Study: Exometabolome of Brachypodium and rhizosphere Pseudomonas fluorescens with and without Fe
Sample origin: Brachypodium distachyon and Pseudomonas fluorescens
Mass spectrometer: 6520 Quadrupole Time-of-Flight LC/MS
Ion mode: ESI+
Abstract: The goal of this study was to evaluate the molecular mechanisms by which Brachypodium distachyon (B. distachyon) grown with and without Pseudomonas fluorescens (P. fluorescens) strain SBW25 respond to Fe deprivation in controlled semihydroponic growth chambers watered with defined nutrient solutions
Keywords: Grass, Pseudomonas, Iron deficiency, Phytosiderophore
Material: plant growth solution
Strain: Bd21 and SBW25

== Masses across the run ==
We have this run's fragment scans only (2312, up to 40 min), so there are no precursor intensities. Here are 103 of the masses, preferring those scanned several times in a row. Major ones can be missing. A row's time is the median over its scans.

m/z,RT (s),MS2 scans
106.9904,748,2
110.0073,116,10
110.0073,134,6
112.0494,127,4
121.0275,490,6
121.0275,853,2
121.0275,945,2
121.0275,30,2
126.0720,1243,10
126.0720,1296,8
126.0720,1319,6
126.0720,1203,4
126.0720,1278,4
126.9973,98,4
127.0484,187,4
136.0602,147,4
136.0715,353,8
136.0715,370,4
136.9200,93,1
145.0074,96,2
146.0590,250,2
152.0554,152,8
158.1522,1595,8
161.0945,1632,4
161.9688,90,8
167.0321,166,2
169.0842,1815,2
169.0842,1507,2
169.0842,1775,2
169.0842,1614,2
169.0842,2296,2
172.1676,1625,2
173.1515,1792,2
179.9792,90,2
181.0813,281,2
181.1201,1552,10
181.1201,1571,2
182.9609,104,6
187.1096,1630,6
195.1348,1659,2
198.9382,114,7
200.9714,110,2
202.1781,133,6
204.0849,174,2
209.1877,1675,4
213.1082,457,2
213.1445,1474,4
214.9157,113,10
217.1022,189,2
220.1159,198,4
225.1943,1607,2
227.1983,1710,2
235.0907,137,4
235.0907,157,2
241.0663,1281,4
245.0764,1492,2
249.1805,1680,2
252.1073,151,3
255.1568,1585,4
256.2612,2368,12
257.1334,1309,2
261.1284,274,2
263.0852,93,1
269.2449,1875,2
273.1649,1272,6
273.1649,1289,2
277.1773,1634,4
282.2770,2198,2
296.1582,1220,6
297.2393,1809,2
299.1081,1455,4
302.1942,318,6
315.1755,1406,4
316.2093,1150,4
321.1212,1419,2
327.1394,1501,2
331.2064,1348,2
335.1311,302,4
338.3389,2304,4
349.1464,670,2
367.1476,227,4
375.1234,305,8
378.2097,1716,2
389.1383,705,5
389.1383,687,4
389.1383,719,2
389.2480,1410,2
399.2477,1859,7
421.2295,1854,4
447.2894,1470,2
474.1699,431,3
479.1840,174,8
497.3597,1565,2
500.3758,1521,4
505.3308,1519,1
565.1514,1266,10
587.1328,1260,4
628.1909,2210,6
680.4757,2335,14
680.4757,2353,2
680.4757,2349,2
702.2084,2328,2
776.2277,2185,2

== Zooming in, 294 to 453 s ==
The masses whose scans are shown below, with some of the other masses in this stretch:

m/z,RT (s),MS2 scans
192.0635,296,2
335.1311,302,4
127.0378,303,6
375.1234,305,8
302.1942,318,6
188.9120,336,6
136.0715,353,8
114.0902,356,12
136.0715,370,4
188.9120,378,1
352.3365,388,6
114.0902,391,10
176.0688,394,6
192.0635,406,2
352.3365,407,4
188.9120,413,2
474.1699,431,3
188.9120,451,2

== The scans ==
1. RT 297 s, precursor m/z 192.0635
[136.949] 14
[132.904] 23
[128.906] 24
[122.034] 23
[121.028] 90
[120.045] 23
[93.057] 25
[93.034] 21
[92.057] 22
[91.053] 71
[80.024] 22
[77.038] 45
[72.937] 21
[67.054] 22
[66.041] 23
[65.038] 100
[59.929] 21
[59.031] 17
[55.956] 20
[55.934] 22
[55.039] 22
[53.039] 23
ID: C10H10NO3+; most likely C10H9NO3 as [M+H]+. No structure assigned.
Peaks:
m/z 53.039 C4H5+
m/z 65.038 C5H5+
m/z 67.054 C5H7+
m/z 77.038 C6H5+
m/z 80.024 C5H4O+•
m/z 91.053 C7H7+
m/z 93.034 C6H5O+
m/z 93.057 C6H7N+•
m/z 121.028 C7H5O2+

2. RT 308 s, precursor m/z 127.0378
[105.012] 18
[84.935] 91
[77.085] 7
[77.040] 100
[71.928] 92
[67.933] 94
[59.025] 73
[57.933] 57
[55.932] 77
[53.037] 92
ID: Tentative composition C6H7O3+. Much of the strong signal is not assigned to this ion.

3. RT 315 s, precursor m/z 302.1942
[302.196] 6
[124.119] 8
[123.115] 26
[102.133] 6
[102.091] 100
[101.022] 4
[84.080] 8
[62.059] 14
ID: C15H28NO5+; most likely C15H27NO5 as [M+H]+. No structure assigned.
Peaks:
m/z 62.059 C2H8NO+
m/z 84.080 C5H10N+
m/z 101.022 C4H5O3+
m/z 102.091 C5H12NO+
m/z 123.115 C9H15+
m/z 302.196 precursor
Structure candidates for C15H27NO5 [M+H]+, most likely first:
0.51 CC1(C)CC(OC(=O)CCC(=O)O)CC(C)(C)N1CCO
0.49 none of these

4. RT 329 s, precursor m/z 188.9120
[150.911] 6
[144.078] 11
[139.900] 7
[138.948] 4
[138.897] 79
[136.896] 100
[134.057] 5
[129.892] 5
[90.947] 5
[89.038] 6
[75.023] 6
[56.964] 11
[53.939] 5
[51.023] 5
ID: Reads as inorganic or metal-containing ion.

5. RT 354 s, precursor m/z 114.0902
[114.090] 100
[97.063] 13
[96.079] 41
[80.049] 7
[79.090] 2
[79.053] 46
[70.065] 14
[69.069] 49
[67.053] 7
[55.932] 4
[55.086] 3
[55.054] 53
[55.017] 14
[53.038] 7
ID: The ion is C6H12NO+.
Peaks:
m/z 53.038 C4H5+
m/z 55.017 C3H3O+
m/z 55.054 C4H7+
m/z 67.053 C5H7+
m/z 69.069 C5H9+
m/z 70.065 C4H8N+
m/z 79.053 C6H7+
m/z 80.049 C5H6N+
m/z 96.079 C6H10N+
m/z 114.090 precursor

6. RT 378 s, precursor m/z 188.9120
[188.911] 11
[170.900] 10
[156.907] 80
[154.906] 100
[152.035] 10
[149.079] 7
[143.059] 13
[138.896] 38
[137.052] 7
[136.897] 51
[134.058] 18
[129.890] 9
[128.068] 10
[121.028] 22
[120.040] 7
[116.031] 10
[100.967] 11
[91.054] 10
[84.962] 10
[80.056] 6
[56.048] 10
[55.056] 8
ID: Reads as inorganic or metal-containing ion.

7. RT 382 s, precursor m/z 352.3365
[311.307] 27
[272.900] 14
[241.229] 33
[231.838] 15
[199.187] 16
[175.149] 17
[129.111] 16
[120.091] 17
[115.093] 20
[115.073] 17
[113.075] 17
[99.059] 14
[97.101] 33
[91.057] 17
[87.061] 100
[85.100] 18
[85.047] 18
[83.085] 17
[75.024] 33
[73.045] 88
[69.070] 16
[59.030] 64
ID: Low-mass fragments fit 97.101 C7H13+, 85.100 C6H13+, 83.085 C6H11+, 69.070 C5H9+.

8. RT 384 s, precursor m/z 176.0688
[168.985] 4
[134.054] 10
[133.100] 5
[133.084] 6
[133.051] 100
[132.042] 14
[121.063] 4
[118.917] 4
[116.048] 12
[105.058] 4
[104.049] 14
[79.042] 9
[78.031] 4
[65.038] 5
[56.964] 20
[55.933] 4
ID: Tentative composition C10H10NO2+.
Peaks:
m/z 65.038 C5H5+
m/z 104.049 C7H6N+
m/z 116.048 C8H6N+
m/z 121.063 C8H9O+
m/z 132.042 C8H6NO+
m/z 133.051 C8H7NO+•

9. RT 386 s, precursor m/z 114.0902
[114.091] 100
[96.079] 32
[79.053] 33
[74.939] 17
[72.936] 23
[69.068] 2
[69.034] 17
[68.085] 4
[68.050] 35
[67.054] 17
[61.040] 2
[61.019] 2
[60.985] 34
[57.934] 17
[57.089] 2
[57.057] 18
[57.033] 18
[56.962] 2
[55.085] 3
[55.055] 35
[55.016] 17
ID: C6H12NO+; most likely C6H11NO as [M+H]+. No structure assigned.
Peaks:
m/z 55.055 C4H7+
m/z 57.033 C3H5O+
m/z 67.054 C5H7+
m/z 68.050 C4H6N+
m/z 69.034 C4H5O+
m/z 79.053 C6H7+
m/z 96.079 C6H10N+
m/z 114.091 precursor
Structure candidates for C6H11NO [M+H]+, most likely first:
0.24 Caprolactam, OC1=NCCCCC1
0.76 none of these

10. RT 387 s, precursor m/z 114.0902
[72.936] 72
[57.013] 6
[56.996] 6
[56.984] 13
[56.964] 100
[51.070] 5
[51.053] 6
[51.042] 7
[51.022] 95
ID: Tentative composition C6H12NO+. Much of the strong signal is not assigned to this ion.

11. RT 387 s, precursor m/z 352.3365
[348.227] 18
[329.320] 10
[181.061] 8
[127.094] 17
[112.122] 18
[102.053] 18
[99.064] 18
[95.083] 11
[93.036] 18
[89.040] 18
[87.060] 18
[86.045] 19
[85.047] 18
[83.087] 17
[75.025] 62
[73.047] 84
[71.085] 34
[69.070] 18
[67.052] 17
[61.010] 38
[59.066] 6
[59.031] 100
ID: Low-mass fragments fit 102.053 C4H8NO2+, 71.085 C5H11+, 69.070 C5H9+.

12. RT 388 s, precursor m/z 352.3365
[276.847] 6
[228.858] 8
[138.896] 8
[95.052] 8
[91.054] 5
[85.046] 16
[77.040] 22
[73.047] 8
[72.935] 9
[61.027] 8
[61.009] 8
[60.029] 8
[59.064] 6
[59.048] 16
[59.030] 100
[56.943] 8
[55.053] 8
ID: Low-mass fragments fit 61.027 C2H5O2+, 59.048 C3H7O+, 55.053 C4H7+.

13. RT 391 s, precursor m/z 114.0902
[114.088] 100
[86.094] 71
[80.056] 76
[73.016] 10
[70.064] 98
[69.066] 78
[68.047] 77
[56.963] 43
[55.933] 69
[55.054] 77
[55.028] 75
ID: Low-mass fragments fit 70.064 C4H8N+, 55.054 C4H7+, 55.028 C2H3N2+.

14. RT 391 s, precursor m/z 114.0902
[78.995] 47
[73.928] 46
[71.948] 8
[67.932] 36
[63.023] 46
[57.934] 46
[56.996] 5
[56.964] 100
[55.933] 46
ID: The ion is C6H12NO+. Much of the strong signal is not assigned to this ion.

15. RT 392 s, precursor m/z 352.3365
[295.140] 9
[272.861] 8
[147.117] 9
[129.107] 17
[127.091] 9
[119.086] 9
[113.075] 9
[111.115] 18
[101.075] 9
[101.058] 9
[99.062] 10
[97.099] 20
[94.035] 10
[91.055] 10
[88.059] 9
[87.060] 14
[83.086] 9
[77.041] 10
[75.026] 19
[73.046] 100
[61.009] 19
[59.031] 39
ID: Low-mass fragments fit 147.117 C11H15+, 111.115 C8H15+.

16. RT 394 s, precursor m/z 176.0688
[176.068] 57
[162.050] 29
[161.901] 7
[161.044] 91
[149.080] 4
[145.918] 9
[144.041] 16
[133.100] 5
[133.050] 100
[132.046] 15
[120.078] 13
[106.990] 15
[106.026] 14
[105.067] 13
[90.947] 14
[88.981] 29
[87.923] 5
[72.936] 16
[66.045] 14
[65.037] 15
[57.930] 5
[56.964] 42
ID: C10H10NO2+; most likely C10H9NO2 as [M+H]+. No structure assigned. Much of the strong signal is not assigned to this ion.

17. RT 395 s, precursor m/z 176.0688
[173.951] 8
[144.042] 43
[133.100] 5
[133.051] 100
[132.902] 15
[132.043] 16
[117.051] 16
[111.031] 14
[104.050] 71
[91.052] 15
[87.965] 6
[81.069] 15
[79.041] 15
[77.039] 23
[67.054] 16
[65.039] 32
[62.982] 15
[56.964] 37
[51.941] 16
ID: Tentative composition C10H10NO2+.

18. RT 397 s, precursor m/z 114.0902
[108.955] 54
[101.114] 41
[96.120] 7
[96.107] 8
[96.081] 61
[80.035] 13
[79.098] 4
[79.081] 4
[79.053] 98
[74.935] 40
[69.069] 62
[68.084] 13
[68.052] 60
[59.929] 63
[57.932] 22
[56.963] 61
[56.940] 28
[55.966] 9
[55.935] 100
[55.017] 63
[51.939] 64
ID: The ion is C6H12NO+. Much of the strong signal is not assigned to this ion.

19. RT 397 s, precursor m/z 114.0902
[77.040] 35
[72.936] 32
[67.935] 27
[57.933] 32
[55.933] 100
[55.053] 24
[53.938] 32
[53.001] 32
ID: The ion is C6H12NO+. This scan alone may not settle the call. Much of the strong signal is not assigned to this ion.

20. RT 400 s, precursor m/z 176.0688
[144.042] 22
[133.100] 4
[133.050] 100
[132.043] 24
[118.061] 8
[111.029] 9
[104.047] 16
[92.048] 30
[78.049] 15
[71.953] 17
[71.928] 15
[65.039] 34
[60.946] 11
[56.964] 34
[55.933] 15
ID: Tentative composition C10H10NO2+. This scan alone may not settle the call. Much of the strong signal is not assigned to this ion.

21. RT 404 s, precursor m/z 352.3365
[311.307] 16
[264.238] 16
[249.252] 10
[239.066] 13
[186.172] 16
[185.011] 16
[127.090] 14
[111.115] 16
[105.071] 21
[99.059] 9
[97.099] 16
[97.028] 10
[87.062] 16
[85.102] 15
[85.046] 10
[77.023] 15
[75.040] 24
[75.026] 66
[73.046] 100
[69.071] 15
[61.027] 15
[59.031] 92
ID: Low-mass fragments fit 111.115 C8H15+, 97.028 C5H5O2+, 77.023 C2H5O3+, 61.027 C2H5O2+.

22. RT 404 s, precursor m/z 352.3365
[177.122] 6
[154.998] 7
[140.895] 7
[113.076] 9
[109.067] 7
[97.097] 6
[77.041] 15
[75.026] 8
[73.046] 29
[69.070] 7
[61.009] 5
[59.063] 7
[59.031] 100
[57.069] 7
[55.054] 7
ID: Low-mass fragments fit 69.070 C5H9+, 57.069 C4H9+, 55.054 C4H7+.

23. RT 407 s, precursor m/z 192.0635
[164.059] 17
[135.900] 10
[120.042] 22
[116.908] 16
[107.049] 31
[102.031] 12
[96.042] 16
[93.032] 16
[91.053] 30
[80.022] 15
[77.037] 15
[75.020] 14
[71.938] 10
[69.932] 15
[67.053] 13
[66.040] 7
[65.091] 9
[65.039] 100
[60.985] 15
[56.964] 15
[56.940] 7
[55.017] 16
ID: Tentative composition C10H10NO3+.
Peaks:
m/z 55.017 C3H3O+
m/z 65.039 C5H5+
m/z 67.053 C5H7+
m/z 77.037 C6H5+
m/z 91.053 C7H7+
m/z 107.049 C7H7O+

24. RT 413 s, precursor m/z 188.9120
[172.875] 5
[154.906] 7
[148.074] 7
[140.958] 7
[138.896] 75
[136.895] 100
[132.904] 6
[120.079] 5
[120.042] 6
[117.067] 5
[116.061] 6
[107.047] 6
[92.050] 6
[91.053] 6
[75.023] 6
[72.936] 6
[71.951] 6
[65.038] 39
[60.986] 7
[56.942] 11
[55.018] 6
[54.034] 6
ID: Reads as inorganic or metal-containing ion.

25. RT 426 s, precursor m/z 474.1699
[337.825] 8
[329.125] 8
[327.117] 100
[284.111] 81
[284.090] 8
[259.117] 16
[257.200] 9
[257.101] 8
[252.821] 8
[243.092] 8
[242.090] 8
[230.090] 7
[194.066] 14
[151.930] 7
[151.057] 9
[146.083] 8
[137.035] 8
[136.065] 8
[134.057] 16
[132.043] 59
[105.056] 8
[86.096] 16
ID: C20H24N7O7+; most likely C20H23N7O7 as [M+H]+. No structure assigned.
Peaks:
m/z 86.096 C5H12N+
m/z 132.043 C8H6NO+
m/z 134.057 C6H6N4+•
m/z 230.090 C12H12N3O2+
m/z 242.090 C13H12N3O2+
m/z 243.092 C5H15N4O7+
Structure candidates for C20H23N7O7 [M+H]+, most likely first:
0.26 CN1C(=O)c2nc(N)nc(=O)n2CC1CNc1ccc(C(=O)NC(CCC(=O)O)C(=O)O)cc1
0.20 Folinic acid, Nc1nc(=O)c2c([nH]1)NCC(CNc1ccc(C(=O)NC(CCC(=O)O)C(=O)O)cc1)N2C=O
0.03 CN(c1ccc(C(=O)NC(CCC(=O)O)C(=O)O)cc1)C1CNc2nc(N)[nH]c(=O)c2N1C=O
0.51 none of these

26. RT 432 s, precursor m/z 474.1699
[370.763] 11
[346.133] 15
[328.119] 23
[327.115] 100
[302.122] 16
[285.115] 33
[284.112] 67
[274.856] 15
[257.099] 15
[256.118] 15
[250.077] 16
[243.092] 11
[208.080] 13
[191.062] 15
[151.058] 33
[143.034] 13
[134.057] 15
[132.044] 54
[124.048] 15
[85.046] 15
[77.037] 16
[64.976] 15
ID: C20H24N7O7+; most likely C20H23N7O7 as [M+H]+. No structure assigned.
Peaks:
m/z 77.037 C6H5+
m/z 132.044 C8H6NO+
m/z 151.058 C5H11O5+
m/z 243.092 C5H15N4O7+
m/z 284.112 C14H14N5O2+
m/z 346.133 C12H20N5O7+

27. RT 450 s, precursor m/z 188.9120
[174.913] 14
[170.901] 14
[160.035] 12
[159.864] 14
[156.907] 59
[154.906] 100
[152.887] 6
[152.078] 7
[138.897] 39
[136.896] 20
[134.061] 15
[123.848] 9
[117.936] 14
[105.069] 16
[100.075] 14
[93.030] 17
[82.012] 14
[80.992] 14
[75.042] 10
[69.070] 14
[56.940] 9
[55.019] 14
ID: Reads as inorganic or metal-containing ion. This scan alone may not settle the call.

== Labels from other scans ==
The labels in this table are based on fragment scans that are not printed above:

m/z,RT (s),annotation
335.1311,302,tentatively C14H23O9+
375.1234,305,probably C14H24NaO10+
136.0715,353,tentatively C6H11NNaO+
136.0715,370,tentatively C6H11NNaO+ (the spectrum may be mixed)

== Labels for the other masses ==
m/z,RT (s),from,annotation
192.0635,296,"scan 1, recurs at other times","probably C10H9NO3 [M+H]+ (perhaps background, or a peak's tail)"
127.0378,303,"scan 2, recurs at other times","tentatively C6H7O3+ (the spectrum may be mixed) (perhaps background, or a peak's tail)"
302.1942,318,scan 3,probably C15H27NO5 [M+H]+
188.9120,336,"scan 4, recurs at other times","probably an inorganic or metal-containing ion (perhaps background, or a peak's tail)"
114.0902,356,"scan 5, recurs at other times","C6H12NO+ (perhaps background, or a peak's tail)"
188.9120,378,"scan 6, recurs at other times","probably an inorganic or metal-containing ion (perhaps background, or a peak's tail)"
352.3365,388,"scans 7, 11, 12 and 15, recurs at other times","unknown (perhaps background, or a peak's tail)"
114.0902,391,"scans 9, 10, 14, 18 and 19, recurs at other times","probably C6H11NO [M+H]+ (perhaps background, or a peak's tail)"
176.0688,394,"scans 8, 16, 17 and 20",probably C10H9NO2 [M+H]+ (the spectrum may be mixed)
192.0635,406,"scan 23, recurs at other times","tentatively C10H10NO3+ (perhaps background, or a peak's tail)"
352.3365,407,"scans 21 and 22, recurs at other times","unknown (perhaps background, or a peak's tail)"
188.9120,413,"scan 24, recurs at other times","probably an inorganic or metal-containing ion (perhaps background, or a peak's tail)"
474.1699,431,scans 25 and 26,probably C20H23N7O7 [M+H]+
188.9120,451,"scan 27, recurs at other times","probably an inorganic or metal-containing ion (perhaps background, or a peak's tail)"